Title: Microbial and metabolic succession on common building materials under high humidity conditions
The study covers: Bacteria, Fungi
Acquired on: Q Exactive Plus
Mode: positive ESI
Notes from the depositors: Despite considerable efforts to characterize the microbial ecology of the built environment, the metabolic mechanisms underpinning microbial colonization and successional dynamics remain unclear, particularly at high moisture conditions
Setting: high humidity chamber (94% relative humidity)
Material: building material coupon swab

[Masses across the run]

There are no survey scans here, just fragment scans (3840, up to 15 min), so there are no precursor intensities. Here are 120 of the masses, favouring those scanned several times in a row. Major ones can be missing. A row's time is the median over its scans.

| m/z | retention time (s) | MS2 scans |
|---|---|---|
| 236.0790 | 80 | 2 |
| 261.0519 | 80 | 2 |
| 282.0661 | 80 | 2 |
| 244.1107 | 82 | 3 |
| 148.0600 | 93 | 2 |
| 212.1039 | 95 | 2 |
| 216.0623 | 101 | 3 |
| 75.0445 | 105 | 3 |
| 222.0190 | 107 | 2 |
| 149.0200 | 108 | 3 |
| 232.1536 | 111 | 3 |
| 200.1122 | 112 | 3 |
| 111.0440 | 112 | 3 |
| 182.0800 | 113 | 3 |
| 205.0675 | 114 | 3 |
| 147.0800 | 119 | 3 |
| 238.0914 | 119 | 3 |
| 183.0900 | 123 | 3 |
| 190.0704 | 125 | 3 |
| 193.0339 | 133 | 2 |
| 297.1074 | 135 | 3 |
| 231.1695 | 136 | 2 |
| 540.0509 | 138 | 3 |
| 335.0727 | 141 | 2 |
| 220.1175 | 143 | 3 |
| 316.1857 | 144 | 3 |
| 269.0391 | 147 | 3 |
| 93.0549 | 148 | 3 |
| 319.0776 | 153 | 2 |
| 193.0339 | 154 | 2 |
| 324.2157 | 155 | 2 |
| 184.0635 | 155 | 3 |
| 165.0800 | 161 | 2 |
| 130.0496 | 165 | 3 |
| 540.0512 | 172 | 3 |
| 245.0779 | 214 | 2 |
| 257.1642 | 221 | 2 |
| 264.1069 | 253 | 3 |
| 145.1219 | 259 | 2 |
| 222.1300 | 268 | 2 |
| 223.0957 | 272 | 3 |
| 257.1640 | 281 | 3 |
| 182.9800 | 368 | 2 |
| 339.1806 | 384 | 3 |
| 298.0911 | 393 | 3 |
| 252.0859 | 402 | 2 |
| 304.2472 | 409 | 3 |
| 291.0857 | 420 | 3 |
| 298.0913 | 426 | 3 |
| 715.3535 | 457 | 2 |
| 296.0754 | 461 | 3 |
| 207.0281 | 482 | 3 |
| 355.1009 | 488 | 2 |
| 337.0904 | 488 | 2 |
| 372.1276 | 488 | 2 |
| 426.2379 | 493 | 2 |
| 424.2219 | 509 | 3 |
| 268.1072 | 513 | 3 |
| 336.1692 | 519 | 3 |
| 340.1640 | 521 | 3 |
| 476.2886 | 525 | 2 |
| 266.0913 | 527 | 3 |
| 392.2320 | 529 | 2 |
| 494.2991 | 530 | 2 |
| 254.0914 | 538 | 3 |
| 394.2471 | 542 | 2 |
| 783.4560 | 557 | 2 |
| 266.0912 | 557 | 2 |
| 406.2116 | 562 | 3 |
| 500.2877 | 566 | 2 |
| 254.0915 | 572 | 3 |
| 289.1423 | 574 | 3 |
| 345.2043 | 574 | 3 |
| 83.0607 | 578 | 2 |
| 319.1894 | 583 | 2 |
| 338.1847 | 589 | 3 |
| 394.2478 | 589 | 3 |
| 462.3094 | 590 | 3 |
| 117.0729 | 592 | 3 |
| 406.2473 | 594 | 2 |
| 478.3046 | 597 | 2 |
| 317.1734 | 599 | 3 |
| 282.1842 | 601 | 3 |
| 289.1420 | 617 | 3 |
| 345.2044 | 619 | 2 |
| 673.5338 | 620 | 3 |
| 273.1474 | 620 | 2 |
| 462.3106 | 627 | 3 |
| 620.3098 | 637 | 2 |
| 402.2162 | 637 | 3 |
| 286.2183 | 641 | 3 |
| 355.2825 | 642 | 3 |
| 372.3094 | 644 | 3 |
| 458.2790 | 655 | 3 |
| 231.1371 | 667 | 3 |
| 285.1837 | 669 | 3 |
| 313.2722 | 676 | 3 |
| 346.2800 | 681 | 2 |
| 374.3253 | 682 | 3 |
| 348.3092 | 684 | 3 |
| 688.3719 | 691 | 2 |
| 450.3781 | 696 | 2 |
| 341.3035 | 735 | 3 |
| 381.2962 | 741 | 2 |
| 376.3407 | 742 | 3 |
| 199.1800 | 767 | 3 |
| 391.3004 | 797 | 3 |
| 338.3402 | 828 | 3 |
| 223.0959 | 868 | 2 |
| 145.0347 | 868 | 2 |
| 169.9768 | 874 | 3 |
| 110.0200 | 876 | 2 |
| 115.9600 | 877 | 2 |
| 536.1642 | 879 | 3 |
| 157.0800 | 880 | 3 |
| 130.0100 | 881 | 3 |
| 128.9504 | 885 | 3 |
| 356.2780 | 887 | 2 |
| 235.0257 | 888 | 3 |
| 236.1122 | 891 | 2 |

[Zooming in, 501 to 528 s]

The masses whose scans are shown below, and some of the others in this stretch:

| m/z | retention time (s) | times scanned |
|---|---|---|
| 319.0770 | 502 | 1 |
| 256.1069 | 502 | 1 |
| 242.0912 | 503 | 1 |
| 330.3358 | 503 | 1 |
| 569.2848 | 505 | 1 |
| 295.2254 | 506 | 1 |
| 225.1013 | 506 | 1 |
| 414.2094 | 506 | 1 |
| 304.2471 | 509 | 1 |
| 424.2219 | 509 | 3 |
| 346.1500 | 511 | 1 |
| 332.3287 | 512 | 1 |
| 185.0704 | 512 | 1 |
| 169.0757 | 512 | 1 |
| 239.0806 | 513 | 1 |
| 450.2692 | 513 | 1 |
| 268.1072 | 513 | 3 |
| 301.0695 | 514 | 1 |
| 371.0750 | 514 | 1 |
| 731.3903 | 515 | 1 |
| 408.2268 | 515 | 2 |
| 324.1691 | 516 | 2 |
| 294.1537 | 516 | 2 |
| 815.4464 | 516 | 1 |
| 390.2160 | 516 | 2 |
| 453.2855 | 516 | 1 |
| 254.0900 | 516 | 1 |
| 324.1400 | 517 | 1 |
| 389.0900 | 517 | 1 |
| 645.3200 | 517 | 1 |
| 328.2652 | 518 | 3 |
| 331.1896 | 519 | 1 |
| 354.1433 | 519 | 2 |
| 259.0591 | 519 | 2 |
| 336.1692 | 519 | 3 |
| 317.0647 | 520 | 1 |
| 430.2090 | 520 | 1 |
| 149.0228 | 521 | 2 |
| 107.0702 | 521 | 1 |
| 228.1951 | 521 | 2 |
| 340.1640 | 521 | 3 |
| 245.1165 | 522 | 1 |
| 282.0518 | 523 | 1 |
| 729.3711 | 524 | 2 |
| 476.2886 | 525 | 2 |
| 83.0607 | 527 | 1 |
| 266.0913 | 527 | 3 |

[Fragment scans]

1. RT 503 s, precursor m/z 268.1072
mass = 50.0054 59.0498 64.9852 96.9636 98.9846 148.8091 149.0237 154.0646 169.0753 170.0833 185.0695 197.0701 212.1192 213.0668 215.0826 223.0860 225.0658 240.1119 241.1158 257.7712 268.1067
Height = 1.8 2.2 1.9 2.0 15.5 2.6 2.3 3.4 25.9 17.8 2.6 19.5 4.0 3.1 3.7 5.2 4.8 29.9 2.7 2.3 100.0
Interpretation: Likely formula C15H13N3O2 ([M+H]+, ion C15H14N3O2+). Estimated probability 0.84.
Fragment ions: 59.0498 = C3H7O+; 154.0646 = C11H8N+; 169.0753 = C11H9N2+ (C4H5NO2 lost); 170.0833 = C11H10N2+•; 197.0701 = C12H9N2O+ (C3H5NO lost); 212.1192 = C13H14N3+ (C2O2 lost); 213.0668 = C12H9N2O2+ (C3H5N lost); 223.0860 = C14H11N2O+ (CH3NO lost); 225.0658 = C13H9N2O2+ (C2H5N lost); 268.1067 = C15H14N3O2+ precursor

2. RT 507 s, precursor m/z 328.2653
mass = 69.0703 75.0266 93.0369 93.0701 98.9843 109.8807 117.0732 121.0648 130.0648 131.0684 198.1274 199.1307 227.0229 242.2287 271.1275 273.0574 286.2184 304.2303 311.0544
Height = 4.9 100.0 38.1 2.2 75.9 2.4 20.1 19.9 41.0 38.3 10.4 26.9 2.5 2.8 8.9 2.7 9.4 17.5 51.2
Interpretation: Fragments with one fitting formula: 121.0648 C8H9O+. No confident formula. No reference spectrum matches.

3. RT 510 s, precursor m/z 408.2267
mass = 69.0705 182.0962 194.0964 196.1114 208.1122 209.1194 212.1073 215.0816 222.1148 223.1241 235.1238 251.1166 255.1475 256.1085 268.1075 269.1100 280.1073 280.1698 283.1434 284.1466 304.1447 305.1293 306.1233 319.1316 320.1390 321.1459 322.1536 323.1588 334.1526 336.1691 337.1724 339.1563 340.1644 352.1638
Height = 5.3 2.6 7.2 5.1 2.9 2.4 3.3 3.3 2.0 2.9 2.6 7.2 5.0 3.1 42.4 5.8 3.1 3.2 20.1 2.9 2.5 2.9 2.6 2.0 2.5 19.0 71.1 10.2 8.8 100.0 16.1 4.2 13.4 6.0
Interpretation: Likely formula C24H29N3O3 ([M+H]+, ion C24H30N3O3+). Estimated probability 0.97.
Fragment ions: 69.0705 = C5H9+; 194.0964 = C14H12N+; 196.1114 = C14H14N+; 268.1075 = C15H14N3O2+; 283.1434 = C17H19N2O2+; 321.1459 = C19H19N3O2+•; 322.1536 = C19H20N3O2+ (C5H10O lost); 336.1691 = C20H22N3O2+ (C4H8O lost); 340.1644 = C19H22N3O3+ (C5H8 lost); 352.1638 = C20H22N3O3+ (C4H8 lost)
Ranked candidates for C24H29N3O3 [M+H]+: Variecolorin M, C=CC(C)(C)c1[nH]c2c(CC=C(C)CO)cccc2c1C=C1NC(=O)C(C)NC1=O (9%); C=CC(C)(C)c1[nH]c2ccc(CC3OC3(C)C)cc2c1C=C1NC(=O)C(C)NC1=O (4%); variecolorin C, C=CC(C)(C)c1[nH]c2ccc(CC(O)C(=C)C)cc2c1C=C1NC(=O)C(C)NC1=O (4%); other (83%)

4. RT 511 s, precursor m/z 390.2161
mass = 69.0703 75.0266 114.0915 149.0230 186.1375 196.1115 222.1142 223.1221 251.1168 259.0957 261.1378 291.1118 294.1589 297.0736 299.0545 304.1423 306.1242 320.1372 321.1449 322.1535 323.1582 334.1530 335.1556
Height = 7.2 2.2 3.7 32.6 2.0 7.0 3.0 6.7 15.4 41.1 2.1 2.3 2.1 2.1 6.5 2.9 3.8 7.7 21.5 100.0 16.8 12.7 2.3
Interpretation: Best ion formula, uncertain: C24H28N3O2+. A better scan would help confirm this.

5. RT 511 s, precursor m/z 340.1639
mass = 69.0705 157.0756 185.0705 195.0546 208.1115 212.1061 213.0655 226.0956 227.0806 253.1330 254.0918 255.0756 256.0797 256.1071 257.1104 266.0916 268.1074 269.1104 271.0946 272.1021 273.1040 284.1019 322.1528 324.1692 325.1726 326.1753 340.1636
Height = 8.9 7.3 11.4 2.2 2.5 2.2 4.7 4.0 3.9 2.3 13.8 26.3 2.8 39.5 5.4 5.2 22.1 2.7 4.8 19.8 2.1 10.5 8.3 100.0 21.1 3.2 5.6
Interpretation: Likely formula C19H21N3O3 ([M+H]+, ion C19H22N3O3+). Estimated probability 0.88.
Fragment ions: 69.0705 = C5H9+; 157.0756 = C10H9N2+; 185.0705 = C11H9N2O+; 213.0655 = C12H9N2O2+; 254.0918 = C14H12N3O2+ (C5H10O lost); 255.0756 = C14H11N2O3+ (C5H11N lost); 256.1071 = C14H14N3O2+ (C5H8O lost); 266.0916 = C15H12N3O2+ (C4H10O lost); 268.1074 = C15H14N3O2+ (C4H8O lost); 272.1021 = C14H14N3O3+ (C5H8 lost); 284.1019 = C15H14N3O3+ (C4H8 lost); 340.1636 = C19H22N3O3+ precursor
Ranked candidates for C19H21N3O3 [M+H]+: Cristatumin A, C=CC(C)(C)c1[nH]c2ccccc2c1C=C1NC(=O)C(CO)NC1=O (21%); C=CC(C)(C)c1[nH]c2ccccc2c1C=C1NC(=O)C(C)(O)NC1=O (4%); other (75%)

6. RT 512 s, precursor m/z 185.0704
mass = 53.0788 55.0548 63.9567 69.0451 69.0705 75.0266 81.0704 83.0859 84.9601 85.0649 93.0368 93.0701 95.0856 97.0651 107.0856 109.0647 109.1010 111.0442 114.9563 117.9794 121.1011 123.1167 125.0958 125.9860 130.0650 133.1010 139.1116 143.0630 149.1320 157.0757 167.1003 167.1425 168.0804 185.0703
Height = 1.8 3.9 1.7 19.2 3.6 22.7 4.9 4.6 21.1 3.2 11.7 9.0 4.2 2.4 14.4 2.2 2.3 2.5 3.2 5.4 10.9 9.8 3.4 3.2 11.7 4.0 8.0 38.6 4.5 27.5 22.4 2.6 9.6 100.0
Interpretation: Losses from the precursor: CO to 157.0757. Fragments with one fitting formula: 157.0757 C10H9N2+, 130.0650 C9H8N+, 109.1010 C8H13+, 109.0647 C7H9O+, 107.0856 C8H11+, 93.0701 C7H9+, 81.0704 C6H9+, 69.0705 C5H9+, 69.0451 C3H5N2+, 55.0548 C4H7+. Commonly read as 130.0650 (indole methylene), though other structures fit. No confident formula. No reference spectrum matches.

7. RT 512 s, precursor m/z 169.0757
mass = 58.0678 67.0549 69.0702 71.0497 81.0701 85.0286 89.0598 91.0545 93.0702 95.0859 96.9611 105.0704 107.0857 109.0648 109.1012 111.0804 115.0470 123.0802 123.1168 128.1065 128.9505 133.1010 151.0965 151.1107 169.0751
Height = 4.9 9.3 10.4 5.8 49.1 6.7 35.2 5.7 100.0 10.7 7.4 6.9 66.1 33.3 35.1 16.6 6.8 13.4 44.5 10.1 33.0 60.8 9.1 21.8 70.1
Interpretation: Fragments with one fitting formula: 133.1010 C10H13+, 105.0704 C8H9+, 95.0859 C7H11+, 93.0702 C7H9+, 91.0545 C7H7+, 89.0598 C4H9O2+, 67.0549 C5H7+. Commonly read as 89.0598 (polyethylene glycol unit), though other structures fit. No confident formula. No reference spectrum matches.

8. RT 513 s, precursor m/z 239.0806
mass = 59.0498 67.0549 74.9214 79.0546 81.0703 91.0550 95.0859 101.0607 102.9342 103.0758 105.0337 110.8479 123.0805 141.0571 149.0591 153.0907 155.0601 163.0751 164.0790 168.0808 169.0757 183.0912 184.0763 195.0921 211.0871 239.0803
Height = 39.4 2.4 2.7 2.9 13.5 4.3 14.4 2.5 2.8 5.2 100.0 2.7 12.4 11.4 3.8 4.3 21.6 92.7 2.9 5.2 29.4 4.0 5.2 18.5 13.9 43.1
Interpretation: Best ion formula, uncertain: C14H11N2O2+. Estimated probability 0.58.
Fragment ions: 91.0550 = C7H7+; 105.0337 = C7H5O+; 141.0571 = C10H7N+•; 155.0601 = C10H7N2+ (C4H4O2 lost); 168.0808 = C12H10N+ (C2HNO2 lost); 169.0757 = C11H9N2+ (C3H2O2 lost); 183.0912 = C12H11N2+ (C2O2 lost); 184.0763 = C12H10NO+ (C2HNO lost); 195.0921 = C13H11N2+ (CO2 lost); 211.0871 = C13H11N2O+ (CO lost); 239.0803 = C14H11N2O2+ precursor

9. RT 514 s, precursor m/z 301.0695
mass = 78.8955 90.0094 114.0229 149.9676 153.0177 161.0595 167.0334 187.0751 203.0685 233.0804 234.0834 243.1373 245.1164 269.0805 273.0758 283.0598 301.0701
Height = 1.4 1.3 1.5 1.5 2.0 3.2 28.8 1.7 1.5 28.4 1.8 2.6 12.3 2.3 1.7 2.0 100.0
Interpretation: The ion is C16H13O6+. Estimated probability 0.96.
Fragment ions: 153.0177 = C7H5O4+; 161.0595 = C10H9O2+; 167.0334 = C8H7O4+; 187.0751 = C12H11O2+; 273.0758 = C15H13O5+ (CO lost); 283.0598 = C16H11O5+ (H2O lost); 301.0701 = C16H13O6+ precursor

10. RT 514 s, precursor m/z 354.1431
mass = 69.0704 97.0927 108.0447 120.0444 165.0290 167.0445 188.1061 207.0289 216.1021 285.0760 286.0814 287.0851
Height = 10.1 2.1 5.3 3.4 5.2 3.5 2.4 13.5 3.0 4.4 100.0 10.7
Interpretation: Likely formula C19H19N3O4 ([M+H]+, ion C19H20N3O4+). Estimated probability 0.78.
Fragment ions: 69.0704 = C5H9+; 108.0447 = C6H6NO+; 165.0290 = C7H5N2O3+; 286.0814 = C14H12N3O4+ (C5H8 lost)

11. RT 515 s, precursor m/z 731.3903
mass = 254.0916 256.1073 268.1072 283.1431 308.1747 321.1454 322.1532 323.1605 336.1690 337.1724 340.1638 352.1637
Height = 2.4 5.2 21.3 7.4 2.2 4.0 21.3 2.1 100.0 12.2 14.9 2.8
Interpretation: Best ion formula, uncertain: C43H51N6O5+. Estimated probability 0.51.
Fragment ions: 256.1073 = C14H14N3O2+; 268.1072 = C15H14N3O2+; 283.1431 = C17H19N2O2+; 340.1638 = C17H20N6O2+•

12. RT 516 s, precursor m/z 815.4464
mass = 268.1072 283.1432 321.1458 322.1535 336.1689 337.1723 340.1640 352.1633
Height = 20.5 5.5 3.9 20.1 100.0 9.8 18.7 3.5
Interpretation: Appears at about the same time as scan 3, and together they fit one molecule, C24H29N3O3, as [M+H]+ there and [2M+H]+ here. The ion is then C48H59N6O6+.
Fragment ions: 268.1072 = C15H14N3O2+; 283.1432 = C17H19N2O2+

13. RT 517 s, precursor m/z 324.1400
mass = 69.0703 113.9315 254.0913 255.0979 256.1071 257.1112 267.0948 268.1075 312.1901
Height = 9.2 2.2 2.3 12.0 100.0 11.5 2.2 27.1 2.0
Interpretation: Fragments with one fitting formula: 69.0703 C5H9+. No confident formula. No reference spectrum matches.

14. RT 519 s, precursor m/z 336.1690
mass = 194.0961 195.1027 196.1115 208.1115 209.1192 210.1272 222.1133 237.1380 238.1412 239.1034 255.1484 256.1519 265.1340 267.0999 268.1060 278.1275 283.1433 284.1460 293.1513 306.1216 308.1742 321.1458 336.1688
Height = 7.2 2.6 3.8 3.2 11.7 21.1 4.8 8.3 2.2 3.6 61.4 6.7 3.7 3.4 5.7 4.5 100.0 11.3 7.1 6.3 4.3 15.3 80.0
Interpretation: Best ion formula, uncertain: C20H22N3O2+. May be an in-source fragment. Estimated probability 0.72.
Fragment ions: 194.0961 = C14H12N+; 209.1192 = C15H15N+•; 210.1272 = C15H16N+; 237.1380 = C16H17N2+ (C4H5NO2 lost); 255.1484 = C16H19N2O+ (C4H3NO lost); 278.1275 = C17H16N3O+ (C3H6O lost); 283.1433 = C17H19N2O2+ (C3H3N lost); 308.1742 = C19H22N3O+ (CO lost); 321.1458 = C19H19N3O2+•; 336.1688 = C20H22N3O2+ precursor

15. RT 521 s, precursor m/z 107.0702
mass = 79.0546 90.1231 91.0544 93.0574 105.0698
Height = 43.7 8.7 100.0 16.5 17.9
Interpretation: The ion is C4H11O3+. A better scan would help confirm this. Much of the strong signal is not assigned to this ion.

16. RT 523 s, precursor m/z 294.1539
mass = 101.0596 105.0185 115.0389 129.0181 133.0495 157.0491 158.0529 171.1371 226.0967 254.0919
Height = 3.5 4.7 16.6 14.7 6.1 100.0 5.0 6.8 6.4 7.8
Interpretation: [M+NH4]+ of C12H20O7, probably Triethyl citrate, CCOC(=O)CC(O)(CC(=O)OCC)C(=O)OCC. Estimated probability 0.87. Likely class: Carboxylic acids and derivatives.
Fragment ions: 105.0185 = C3H5O4+; 115.0389 = C5H7O3+; 129.0181 = C5H5O4+; 133.0495 = C5H9O4+; 157.0491 = C7H9O4+; 171.1371 = C10H19O2+
Ranked candidates for C12H20O7 [M+NH4]+: Triethyl citrate, CCOC(=O)CC(O)(CC(=O)OCC)C(=O)OCC (87%); other (13%)

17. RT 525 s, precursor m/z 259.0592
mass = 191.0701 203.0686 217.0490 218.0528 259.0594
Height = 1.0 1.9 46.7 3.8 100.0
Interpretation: Best ion formula, uncertain: C14H11O5+. The call may need more than this one scan. Estimated probability 0.72.
Fragment ions: 217.0490 = C12H9O4+ (C2H2O lost); 259.0594 = C14H11O5+ precursor
Ranked candidates for C14H10O5 [M+H]+: Cc1cc2cc(O)cc(O)c2c2oc(O)cc(=O)c12 (15%); other (85%)

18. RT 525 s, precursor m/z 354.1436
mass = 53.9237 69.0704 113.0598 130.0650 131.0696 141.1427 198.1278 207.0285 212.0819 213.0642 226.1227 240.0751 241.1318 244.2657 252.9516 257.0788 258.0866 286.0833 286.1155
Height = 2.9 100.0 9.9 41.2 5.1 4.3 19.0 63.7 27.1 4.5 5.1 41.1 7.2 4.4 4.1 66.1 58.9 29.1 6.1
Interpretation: Best ion formula, uncertain: C19H20N3O4+. Estimated probability 0.68.
Fragment ions: 69.0704 = C5H9+; 113.0598 = C6H9O2+; 130.0650 = C9H8N+; 198.1278 = C14H16N+; 212.0819 = C12H10N3O+; 226.1227 = C15H16NO+; 257.0788 = C13H11N3O3+•; 258.0866 = C13H12N3O3+ (C6H8O lost); 286.0833 = C14H12N3O4+ (C5H8 lost)
Ranked candidates for C19H19N3O4 [M+H]+: Cc1[nH]c2ccccc2c1C(=O)CN1C(=O)C(=O)N(C2CCCC2)C1=O (11%); other (89%)

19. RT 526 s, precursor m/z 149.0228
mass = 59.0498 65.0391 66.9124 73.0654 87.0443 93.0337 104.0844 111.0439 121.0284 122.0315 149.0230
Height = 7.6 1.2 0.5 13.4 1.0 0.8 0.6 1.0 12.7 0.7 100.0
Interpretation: The ion is C8H5O3+.

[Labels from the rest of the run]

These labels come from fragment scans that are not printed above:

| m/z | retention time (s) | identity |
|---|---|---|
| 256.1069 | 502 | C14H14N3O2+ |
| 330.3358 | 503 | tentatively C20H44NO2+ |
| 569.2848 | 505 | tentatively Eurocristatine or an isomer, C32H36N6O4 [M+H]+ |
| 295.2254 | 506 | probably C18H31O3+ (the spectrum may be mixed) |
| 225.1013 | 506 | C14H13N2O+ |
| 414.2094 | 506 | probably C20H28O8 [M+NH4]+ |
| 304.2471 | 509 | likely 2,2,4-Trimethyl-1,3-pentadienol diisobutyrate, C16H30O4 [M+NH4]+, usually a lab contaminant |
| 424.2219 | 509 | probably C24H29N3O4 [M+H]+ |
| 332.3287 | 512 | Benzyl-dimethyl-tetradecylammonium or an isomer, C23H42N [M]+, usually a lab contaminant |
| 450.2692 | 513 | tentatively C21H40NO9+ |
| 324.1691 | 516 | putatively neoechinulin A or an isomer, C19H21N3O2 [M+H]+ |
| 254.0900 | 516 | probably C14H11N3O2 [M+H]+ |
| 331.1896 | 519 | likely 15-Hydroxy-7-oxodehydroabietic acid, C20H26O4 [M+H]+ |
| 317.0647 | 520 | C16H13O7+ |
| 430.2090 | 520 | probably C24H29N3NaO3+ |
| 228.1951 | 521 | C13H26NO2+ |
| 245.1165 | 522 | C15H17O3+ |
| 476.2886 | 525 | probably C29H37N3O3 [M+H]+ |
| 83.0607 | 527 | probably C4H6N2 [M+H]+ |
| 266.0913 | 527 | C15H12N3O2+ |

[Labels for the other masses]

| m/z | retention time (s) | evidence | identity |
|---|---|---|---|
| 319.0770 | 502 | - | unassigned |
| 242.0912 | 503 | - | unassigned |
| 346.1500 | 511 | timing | probably [M+Na]+ of the molecule that gives 324.1691 (putatively neoechinulin A or an isomer) |
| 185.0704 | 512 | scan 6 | unassigned |
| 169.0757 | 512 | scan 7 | unassigned |
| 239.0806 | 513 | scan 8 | tentatively C14H11N2O2+ |
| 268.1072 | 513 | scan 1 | probably C15H13N3O2 [M+H]+ |
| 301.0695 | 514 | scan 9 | C16H13O6+ |
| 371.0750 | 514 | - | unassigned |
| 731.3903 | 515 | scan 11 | tentatively C43H51N6O5+ |
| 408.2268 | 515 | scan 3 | probably C24H29N3O3 [M+H]+ |
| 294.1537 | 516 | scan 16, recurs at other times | likely Triethyl citrate, C12H20O7 [M+NH4]+, usually a lab contaminant (perhaps background, or a peak's tail) |
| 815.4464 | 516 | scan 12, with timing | probably [2M+H]+ of the molecule that gives 408.2268 (C24H29N3O3) |
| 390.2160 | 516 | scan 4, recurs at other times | tentatively C24H28N3O2+ (perhaps background, or a peak's tail) |
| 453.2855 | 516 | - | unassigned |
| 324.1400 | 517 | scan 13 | unassigned |
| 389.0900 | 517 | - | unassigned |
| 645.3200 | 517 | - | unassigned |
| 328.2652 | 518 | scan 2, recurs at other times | unassigned (perhaps background, or a peak's tail) |
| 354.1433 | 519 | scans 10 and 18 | probably C19H19N3O4 [M+H]+ |
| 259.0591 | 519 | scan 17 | tentatively C14H11O5+ |
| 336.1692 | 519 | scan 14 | tentatively C20H22N3O2+ |
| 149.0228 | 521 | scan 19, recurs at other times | probably C8H5O3+ (perhaps background, or a peak's tail) |
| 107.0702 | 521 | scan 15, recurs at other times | probably C4H11O3+ (the spectrum may be mixed) (perhaps background, or a peak's tail) |
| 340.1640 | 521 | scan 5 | probably C19H21N3O3 [M+H]+ |
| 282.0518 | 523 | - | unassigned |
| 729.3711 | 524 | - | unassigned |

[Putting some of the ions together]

- At 515 s, 2 masses probably come from one molecule, C24H29N3O3: 408.2268 [M+H]+ and 815.4464 [2M+H]+.
- At 516 s, 2 masses probably come from one molecule, putatively neoechinulin A or an isomer (C19H21N3O2): 324.1691 [M+H]+ and 346.1500 [M+Na]+.